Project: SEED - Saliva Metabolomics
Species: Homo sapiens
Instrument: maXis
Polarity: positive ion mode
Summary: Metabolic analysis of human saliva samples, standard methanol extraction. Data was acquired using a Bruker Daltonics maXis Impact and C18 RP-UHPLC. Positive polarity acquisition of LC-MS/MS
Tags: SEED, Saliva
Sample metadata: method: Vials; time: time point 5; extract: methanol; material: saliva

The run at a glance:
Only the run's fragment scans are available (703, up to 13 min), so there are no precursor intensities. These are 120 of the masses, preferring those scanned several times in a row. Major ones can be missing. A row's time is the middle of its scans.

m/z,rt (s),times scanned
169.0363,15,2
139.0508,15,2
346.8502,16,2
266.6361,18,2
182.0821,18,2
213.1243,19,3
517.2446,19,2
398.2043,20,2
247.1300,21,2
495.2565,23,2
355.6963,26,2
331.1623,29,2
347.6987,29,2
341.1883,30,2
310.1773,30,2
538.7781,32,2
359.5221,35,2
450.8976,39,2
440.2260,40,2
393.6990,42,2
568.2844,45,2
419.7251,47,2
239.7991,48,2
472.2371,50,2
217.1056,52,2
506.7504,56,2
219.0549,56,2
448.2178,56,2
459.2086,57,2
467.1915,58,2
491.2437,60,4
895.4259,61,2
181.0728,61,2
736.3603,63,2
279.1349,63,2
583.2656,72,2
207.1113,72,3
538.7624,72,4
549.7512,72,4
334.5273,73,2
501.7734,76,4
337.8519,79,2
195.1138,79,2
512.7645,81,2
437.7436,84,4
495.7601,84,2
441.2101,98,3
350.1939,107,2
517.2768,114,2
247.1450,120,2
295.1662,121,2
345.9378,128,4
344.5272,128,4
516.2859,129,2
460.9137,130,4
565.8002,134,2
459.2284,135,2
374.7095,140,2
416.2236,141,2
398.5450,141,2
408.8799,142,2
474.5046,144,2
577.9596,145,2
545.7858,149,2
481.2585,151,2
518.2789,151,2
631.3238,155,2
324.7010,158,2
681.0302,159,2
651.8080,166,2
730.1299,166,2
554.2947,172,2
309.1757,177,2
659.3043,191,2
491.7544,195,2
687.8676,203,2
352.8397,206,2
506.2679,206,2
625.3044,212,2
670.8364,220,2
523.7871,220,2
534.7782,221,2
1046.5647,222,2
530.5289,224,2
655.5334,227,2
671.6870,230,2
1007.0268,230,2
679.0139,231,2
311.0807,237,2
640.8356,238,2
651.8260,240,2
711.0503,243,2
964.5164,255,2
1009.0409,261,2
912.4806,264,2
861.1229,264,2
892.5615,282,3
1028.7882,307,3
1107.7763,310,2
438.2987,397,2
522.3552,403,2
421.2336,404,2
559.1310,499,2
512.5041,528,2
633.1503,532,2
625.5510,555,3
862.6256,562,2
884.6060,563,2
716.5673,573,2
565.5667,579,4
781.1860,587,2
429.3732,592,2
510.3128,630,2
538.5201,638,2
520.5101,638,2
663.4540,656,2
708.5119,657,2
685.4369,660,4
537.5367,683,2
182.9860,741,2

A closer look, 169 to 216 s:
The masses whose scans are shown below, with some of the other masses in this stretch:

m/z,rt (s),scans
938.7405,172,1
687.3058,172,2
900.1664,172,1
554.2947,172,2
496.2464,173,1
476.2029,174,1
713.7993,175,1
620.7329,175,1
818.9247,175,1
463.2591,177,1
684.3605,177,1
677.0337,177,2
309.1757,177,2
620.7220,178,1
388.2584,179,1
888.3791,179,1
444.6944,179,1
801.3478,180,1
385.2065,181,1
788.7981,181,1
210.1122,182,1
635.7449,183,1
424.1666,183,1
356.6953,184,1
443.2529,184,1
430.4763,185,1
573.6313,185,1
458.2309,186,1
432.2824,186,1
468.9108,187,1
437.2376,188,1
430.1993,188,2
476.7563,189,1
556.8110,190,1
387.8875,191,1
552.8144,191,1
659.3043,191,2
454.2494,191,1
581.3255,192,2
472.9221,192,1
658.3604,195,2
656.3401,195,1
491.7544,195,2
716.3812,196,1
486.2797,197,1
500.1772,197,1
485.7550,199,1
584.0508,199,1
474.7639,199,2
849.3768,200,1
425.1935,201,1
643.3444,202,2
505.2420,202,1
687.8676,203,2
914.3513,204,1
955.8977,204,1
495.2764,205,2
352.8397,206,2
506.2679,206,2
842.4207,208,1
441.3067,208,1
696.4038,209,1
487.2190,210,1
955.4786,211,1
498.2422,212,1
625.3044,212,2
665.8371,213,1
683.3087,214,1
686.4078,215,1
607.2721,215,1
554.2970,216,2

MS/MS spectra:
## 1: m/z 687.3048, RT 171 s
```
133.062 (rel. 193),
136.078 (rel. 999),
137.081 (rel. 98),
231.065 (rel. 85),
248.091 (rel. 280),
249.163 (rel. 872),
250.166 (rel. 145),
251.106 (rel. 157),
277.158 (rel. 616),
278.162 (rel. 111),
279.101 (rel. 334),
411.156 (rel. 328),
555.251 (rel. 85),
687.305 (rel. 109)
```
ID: Tentative composition C32H43N6O11+. This scan alone may not settle the call. Estimated probability 0.68.
Ranked candidates for C32H42N6O11 [M+H]+: CC(C)CC(NC(=O)C(N)Cc1ccc(O)cc1)C(=O)NC(Cc1ccc(O)cc1)C(=O)NC(CC(=O)O)C(=O)NC(CC(N)=O)C(=O)O: 0.27; CCC(C)C(NC(=O)C(N)Cc1ccc(O)cc1)C(=O)NC(Cc1ccc(O)cc1)C(=O)NC(CC(=O)O)C(=O)NC(CC(N)=O)C(=O)O (in silico): 0.03; other: 0.70
Peak formulas, by exact mass: 687.305: precursor; 249.163: C19H21+; 136.078: C8H10NO+; 133.062: C4H9N2O3+

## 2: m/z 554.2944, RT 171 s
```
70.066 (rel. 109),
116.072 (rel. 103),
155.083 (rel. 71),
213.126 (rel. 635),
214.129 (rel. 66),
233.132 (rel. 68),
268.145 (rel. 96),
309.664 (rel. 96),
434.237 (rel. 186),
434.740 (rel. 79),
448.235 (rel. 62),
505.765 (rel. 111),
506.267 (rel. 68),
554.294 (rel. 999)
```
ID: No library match. No formula scored well. Fragments with one fitting formula: 116.072 C5H10NO2+, 70.066 C4H8N+.

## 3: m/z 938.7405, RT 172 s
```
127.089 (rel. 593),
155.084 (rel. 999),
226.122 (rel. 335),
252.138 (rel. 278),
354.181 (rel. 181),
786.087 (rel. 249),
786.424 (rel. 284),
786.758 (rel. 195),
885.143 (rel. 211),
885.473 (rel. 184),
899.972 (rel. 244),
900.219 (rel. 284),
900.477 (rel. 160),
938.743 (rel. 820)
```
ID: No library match. No formula scored well.

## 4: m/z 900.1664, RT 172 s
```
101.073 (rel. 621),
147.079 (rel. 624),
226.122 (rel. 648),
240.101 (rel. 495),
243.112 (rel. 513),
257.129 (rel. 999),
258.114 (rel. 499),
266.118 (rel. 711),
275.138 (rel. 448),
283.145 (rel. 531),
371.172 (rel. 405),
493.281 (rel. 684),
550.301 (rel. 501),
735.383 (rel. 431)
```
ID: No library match. No formula scored well. Fragments with one fitting formula: 101.073 C4H9N2O+.

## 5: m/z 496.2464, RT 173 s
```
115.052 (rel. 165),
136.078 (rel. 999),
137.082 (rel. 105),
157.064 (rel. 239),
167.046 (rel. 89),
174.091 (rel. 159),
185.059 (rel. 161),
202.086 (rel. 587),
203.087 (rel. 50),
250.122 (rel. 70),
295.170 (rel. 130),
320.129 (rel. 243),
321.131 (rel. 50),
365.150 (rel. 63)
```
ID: C22H34N5O8+; most likely C22H33N5O8 as [M+H]+. No structure assigned. Estimated probability 0.98.
Ranked candidates for C22H33N5O8 [M+H]+: CCC(C)C(NC(=O)C(Cc1ccc(O)cc1)NC(=O)C(CC(N)=O)NC(=O)C(N)CO)C(=O)O (in silico): 0.07; CC(C)CC(NC(=O)C(Cc1ccc(O)cc1)NC(=O)C(CC(N)=O)NC(=O)C(N)CO)C(=O)O (in silico): 0.06; other: 0.87
Peak formulas, by exact mass: 365.150: C21H21N2O4+; 320.129: C20H18NO3+; 167.046: C7H7N2O3+; 115.052: C4H7N2O2+

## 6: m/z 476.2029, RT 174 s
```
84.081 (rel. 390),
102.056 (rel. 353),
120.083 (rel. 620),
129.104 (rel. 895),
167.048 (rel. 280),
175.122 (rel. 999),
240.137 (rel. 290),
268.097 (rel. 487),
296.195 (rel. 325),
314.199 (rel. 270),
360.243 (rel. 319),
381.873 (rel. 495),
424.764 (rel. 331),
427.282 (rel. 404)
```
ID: Tentative composition C18H30N5O10+. This spectrum alone may not be enough to confirm it. Estimated probability 0.51.
Peak formulas, by exact mass: 296.195: C10H26N5O5+; 268.097: C16H14NO3+; 102.056: C4H8NO2+; 84.081: C5H10N+

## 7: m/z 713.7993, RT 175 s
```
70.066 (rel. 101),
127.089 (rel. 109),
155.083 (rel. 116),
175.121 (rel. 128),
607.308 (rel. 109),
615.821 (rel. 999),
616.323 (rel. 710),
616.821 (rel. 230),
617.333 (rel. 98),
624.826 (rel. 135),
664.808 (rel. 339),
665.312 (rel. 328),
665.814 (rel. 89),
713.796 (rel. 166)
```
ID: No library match. No formula scored well. Losses from the precursor: H3PO4 to 615.821. Fragments with one fitting formula: 70.066 C4H8N+.

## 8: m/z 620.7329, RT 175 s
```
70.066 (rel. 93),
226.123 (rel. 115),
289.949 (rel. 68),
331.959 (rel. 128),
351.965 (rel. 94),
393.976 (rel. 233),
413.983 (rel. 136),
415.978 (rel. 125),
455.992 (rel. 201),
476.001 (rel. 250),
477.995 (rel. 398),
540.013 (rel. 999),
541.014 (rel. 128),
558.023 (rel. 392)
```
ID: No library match. No formula scored well. Fragments with one fitting formula: 70.066 C4H8N+.

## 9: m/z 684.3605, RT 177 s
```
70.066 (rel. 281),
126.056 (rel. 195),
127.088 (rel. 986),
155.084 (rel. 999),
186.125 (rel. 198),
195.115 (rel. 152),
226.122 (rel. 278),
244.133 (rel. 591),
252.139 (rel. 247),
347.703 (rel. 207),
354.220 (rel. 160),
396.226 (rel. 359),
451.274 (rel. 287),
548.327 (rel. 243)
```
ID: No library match. No formula scored well. Fragments with one fitting formula: 127.088 C6H11N2O+, 126.056 C6H8NO2+, 70.066 C4H8N+.

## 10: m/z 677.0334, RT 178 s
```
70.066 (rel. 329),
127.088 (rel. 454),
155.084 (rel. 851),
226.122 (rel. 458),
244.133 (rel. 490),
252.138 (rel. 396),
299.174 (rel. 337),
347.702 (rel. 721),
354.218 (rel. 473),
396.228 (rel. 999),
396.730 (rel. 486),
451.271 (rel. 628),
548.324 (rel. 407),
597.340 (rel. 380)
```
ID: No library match. No formula scored well. Fragments with one fitting formula: 70.066 C4H8N+.

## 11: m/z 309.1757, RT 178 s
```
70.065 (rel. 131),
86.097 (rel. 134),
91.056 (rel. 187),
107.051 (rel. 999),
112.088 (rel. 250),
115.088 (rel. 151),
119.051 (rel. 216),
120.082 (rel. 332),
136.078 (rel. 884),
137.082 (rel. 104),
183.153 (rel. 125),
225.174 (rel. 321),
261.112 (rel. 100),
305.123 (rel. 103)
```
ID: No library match. No formula scored well. Fragments with one fitting formula: 120.082 C8H10N+, 115.088 C5H11N2O+, 107.051 C7H7O+, 91.056 C7H7+, 86.097 C5H12N+, 70.065 C4H8N+.

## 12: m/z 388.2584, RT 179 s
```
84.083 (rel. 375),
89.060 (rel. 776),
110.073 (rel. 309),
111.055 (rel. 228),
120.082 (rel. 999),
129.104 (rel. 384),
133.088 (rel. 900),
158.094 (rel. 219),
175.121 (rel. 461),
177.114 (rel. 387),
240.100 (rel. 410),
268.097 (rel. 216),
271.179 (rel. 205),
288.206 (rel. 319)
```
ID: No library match. No formula scored well. Fragments with one fitting formula: 120.082 C8H10N+, 89.060 C4H9O2+.

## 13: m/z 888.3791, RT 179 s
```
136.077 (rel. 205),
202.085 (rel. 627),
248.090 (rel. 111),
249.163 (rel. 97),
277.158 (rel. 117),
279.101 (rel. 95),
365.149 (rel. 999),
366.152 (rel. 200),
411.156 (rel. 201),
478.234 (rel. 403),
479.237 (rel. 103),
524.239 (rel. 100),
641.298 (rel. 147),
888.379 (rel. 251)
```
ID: C39H54N9O15+; most likely C39H53N9O15 as [M+H]+. No structure assigned. Estimated probability 0.83.
Ranked candidates for C39H53N9O15 [M+H]+: CC(C)CC(NC(=O)C(Cc1ccc(O)cc1)NC(=O)C(CC(N)=O)NC(=O)C(N)CO)C(=O)NC(Cc1ccc(O)cc1)C(=O)NC(CC(=O)O)C(=O)NC(CC(N)=O)C(=O)O (in silico): 0.15; other: 0.85
Peak formulas, by exact mass: 888.379: precursor; 249.163: C14H21N2O2+; 202.085: C8H8N7+; 136.077: C8H10NO+

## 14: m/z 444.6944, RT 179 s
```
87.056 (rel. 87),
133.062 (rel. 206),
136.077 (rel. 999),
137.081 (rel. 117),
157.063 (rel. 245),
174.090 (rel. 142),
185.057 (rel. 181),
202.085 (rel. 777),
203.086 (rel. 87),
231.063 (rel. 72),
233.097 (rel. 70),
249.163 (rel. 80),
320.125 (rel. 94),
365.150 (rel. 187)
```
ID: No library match. No formula scored well. Fragments with one fitting formula: 136.077 C8H10NO+, 87.056 C3H7N2O+.

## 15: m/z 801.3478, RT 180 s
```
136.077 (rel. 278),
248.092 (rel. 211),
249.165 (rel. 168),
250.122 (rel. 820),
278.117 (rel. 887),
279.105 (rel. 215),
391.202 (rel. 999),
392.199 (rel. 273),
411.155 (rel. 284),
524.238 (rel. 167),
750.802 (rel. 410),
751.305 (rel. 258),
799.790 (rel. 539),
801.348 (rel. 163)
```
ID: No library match. No formula scored well. Fragments with one fitting formula: 136.077 C8H10NO+.

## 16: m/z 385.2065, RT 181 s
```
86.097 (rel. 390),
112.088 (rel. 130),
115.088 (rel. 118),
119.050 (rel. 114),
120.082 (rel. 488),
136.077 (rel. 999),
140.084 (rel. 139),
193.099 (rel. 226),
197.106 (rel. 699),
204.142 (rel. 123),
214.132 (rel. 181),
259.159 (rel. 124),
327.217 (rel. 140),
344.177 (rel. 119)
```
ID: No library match. No formula scored well. Fragments with one fitting formula: 136.077 C8H10NO+, 120.082 C8H10N+, 115.088 C5H11N2O+, 86.097 C5H12N+.

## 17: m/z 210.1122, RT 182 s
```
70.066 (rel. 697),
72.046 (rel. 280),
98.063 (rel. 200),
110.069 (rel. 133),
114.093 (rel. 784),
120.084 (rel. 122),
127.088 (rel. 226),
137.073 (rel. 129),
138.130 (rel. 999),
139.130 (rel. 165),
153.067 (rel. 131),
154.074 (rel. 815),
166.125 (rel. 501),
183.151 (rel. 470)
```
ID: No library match. No formula scored well. Fragments with one fitting formula: 114.093 C6H12NO+, 70.066 C4H8N+.

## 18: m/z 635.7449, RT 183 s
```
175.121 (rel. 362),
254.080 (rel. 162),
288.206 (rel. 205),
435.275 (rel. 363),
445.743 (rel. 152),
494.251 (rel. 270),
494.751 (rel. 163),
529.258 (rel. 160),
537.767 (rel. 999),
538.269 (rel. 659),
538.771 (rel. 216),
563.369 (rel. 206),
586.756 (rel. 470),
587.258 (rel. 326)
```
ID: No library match. No formula scored well. Losses from the precursor: H3PO4 to 537.767.

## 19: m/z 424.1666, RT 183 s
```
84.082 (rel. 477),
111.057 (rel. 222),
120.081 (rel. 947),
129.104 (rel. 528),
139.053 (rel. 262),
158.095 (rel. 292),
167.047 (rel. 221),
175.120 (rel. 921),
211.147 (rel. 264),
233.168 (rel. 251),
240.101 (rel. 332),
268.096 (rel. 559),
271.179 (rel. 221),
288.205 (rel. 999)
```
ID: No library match. Formula candidates: C18H26N5O5S+, score 0.09. Fragments with one fitting formula: 129.104 C6H13N2O+, 120.081 C8H10N+, 111.057 C5H7N2O+, 84.082 C5H10N+.

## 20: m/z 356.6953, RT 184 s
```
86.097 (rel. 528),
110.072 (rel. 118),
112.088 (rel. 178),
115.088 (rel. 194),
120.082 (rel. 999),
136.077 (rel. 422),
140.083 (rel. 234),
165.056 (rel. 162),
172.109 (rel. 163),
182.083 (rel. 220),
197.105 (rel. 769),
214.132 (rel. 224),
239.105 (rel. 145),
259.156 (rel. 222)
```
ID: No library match. No formula scored well. Fragments with one fitting formula: 136.077 C8H10NO+, 120.082 C8H10N+, 115.088 C5H11N2O+, 86.097 C5H12N+.

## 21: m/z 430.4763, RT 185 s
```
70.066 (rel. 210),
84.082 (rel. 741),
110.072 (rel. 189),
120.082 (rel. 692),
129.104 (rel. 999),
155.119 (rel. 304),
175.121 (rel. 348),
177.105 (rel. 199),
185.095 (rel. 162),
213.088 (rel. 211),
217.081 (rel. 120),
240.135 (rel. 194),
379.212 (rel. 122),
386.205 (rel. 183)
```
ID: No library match. No formula scored well. Fragments with one fitting formula: 155.119 C8H15N2O+, 129.104 C6H13N2O+, 120.082 C8H10N+, 84.082 C5H10N+, 70.066 C4H8N+.

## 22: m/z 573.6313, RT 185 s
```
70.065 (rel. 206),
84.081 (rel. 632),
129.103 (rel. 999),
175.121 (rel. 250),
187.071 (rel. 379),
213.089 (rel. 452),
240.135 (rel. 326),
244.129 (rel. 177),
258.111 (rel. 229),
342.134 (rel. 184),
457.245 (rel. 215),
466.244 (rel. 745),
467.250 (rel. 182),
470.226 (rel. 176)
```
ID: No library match. No formula scored well. Fragments with one fitting formula: 84.081 C5H10N+, 70.065 C4H8N+.

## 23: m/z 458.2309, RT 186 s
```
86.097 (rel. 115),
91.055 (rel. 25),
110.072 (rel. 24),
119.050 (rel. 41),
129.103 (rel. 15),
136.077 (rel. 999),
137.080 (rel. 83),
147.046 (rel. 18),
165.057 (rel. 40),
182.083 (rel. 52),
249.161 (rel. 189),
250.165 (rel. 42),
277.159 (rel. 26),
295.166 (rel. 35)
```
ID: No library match. Formula candidates: C24H32N3O6+, score 0.17. Fragments with one fitting formula: 86.097 C5H12N+.

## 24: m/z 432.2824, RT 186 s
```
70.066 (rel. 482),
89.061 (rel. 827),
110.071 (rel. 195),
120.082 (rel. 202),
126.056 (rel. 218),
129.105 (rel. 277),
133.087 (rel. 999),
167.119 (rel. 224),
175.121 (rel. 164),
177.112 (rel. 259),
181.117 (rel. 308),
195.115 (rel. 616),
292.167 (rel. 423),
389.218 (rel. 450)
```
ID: Tentative composition C18H42NO10+. This scan alone may not settle the call. Estimated probability 0.73.
Peak formulas, by exact mass: 177.112: C8H17O4+; 133.087: C6H13O3+; 126.056: C6H8NO2+; 120.082: C8H10N+; 89.061: C4H9O2+; 70.066: C4H8N+

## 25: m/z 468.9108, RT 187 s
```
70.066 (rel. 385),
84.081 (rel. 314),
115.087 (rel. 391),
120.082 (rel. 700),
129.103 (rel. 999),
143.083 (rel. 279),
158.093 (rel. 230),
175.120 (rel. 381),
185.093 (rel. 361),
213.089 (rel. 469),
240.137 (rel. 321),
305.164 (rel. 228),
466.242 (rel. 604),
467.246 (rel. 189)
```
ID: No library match. No formula scored well. Fragments with one fitting formula: 120.082 C8H10N+, 115.087 C5H11N2O+, 84.081 C5H10N+, 70.066 C4H8N+.

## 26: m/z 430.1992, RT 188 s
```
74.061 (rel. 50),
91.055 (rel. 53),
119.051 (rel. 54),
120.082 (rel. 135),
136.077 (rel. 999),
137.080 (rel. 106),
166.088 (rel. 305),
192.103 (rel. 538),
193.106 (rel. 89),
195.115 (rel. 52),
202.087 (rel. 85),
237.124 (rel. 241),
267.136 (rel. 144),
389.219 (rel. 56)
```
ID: [M+H]+ of C22H27N3O6; probably Tyr-Thr-Phe, CC(O)C(NC(=O)C(N)Cc1ccc(O)cc1)C(=O)NC(Cc1ccccc1)C(=O)O or a near isomer. Estimated probability 0.72.
Peak formulas, by exact mass: 267.136: C13H19N2O4+; 237.124: C12H17N2O3+; 202.087: C12H12NO2+; 195.115: C10H15N2O2+; 192.103: C11H14NO2+; 166.088: C9H12NO2+; 136.077: C8H10NO+; 120.082: C8H10N+; 119.051: C8H7O+; 91.055: C7H7+; 74.061: C3H8NO+

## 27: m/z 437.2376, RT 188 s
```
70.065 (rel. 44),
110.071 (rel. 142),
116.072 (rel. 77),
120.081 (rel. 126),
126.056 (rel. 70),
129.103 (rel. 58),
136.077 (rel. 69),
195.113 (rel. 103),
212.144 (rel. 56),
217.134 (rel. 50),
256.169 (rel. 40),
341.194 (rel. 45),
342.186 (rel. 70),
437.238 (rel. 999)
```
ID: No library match. No formula scored well. Fragments with one fitting formula: 136.077 C8H10NO+, 120.081 C8H10N+, 116.072 C5H10NO2+, 70.065 C4H8N+.

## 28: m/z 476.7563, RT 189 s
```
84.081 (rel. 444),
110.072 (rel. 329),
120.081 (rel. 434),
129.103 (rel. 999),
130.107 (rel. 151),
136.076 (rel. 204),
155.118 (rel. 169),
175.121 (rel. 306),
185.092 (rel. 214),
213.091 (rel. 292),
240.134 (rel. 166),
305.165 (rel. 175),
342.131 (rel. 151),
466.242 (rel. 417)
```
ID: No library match. No formula scored well. Fragments with one fitting formula: 84.081 C5H10N+.

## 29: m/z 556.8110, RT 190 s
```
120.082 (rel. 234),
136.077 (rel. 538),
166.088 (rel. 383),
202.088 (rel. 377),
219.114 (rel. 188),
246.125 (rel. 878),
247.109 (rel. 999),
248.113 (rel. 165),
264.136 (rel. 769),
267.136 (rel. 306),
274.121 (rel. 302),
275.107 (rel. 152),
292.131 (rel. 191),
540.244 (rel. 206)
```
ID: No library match. No formula scored well. Fragments with one fitting formula: 120.082 C8H10N+.

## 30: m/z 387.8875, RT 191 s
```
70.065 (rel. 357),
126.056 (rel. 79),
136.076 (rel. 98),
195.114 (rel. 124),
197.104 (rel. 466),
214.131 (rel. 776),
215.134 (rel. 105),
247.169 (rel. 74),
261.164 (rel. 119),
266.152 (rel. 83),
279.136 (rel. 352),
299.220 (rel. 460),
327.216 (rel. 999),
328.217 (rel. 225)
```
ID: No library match. No formula scored well. Fragments with one fitting formula: 70.065 C4H8N+.

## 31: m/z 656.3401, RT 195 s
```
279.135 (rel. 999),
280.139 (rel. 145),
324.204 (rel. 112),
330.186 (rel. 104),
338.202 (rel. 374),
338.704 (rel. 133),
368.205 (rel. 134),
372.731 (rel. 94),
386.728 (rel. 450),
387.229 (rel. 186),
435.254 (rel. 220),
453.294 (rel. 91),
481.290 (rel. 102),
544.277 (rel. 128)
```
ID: C32H46N7O8+; most likely C32H45N7O8 as [M+H]+. No structure assigned. This scan alone may not settle the call. Estimated probability 0.71.
Ranked candidates for C32H45N7O8 [M+H]+: CC(N)C(=O)N1CCCC1C(=O)N1CCCC1C(=O)NC(CCC(N)=O)C(=O)N1CCCC1C(=O)NC(Cc1ccccc1)C(=O)O (in silico): 0.14; other: 0.86
Peak formulas, by exact mass: 544.277: C27H38N5O7+; 481.290: C25H41N2O7+; 338.202: C12H28N5O6+

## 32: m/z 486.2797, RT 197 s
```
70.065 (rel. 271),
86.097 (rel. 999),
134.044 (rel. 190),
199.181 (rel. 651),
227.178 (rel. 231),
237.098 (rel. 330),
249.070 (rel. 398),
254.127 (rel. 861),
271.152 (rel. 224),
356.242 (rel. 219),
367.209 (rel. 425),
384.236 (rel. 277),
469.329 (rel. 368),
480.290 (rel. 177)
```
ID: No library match. No formula scored well. Fragments with one fitting formula: 86.097 C5H12N+, 70.065 C4H8N+.

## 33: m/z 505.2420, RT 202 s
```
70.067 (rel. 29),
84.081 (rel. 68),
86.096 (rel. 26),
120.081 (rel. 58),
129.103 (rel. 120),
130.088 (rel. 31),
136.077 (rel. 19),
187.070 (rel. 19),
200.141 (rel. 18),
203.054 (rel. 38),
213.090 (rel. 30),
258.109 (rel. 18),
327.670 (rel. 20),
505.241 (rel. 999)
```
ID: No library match. No formula scored well. Fragments with one fitting formula: 136.077 C8H10NO+, 120.081 C8H10N+, 86.096 C5H12N+, 84.081 C5H10N+, 70.067 C4H8N+.

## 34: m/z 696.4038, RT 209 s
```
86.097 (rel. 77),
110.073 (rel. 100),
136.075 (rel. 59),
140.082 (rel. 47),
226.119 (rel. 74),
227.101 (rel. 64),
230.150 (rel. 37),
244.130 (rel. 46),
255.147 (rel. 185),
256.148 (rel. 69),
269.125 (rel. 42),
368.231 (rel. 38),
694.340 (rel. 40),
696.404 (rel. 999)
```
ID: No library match. No formula scored well. Fragments with one fitting formula: 86.097 C5H12N+.

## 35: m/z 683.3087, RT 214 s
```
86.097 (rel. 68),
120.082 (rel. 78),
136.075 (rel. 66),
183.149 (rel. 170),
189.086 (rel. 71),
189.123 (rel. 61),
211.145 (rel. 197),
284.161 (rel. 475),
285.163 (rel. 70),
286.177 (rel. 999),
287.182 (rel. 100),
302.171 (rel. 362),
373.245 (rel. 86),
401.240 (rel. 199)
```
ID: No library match. No formula scored well. Fragments with one fitting formula: 120.082 C8H10N+, 86.097 C5H12N+.

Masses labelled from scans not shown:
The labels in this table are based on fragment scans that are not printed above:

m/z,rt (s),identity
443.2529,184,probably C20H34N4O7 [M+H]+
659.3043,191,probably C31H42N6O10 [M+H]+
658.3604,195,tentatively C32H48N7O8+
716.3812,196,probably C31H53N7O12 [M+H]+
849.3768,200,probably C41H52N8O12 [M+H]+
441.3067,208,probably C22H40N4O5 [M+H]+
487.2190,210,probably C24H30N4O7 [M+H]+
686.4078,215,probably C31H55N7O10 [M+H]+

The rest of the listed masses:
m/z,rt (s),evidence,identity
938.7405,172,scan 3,no label
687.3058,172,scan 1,tentatively C32H43N6O11+
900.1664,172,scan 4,no label
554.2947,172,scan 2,no label
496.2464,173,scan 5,probably C22H33N5O8 [M+H]+
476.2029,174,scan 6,tentatively C18H30N5O10+
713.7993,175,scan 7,no label
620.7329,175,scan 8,no label
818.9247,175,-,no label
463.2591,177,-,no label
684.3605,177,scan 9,no label
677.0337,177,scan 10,no label
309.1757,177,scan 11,no label
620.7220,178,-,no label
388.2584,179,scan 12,no label
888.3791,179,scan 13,probably C39H53N9O15 [M+H]+
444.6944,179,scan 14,no label
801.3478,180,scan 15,no label
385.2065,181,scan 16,no label
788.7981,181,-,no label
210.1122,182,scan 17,no label
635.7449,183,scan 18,no label
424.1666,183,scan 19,no label
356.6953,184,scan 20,no label
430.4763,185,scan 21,no label
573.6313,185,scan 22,no label
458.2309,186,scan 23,no label
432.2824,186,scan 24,tentatively C18H42NO10+
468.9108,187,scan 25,no label
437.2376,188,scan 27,no label
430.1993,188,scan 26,"likely Tyr-Thr-Phe or an isomer, C22H27N3O6 [M+H]+"
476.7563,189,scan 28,no label
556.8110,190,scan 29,no label
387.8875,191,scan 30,no label
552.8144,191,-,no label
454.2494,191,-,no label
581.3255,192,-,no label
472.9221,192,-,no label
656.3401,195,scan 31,probably C32H45N7O8 [M+H]+
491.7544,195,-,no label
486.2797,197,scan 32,no label
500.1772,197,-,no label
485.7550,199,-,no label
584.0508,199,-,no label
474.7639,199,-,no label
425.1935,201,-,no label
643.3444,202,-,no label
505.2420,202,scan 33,no label
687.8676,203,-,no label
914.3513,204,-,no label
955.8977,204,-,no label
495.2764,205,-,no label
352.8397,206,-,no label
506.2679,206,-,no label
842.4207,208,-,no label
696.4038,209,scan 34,no label
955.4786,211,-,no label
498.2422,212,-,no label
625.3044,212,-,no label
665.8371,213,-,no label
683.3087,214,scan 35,no label
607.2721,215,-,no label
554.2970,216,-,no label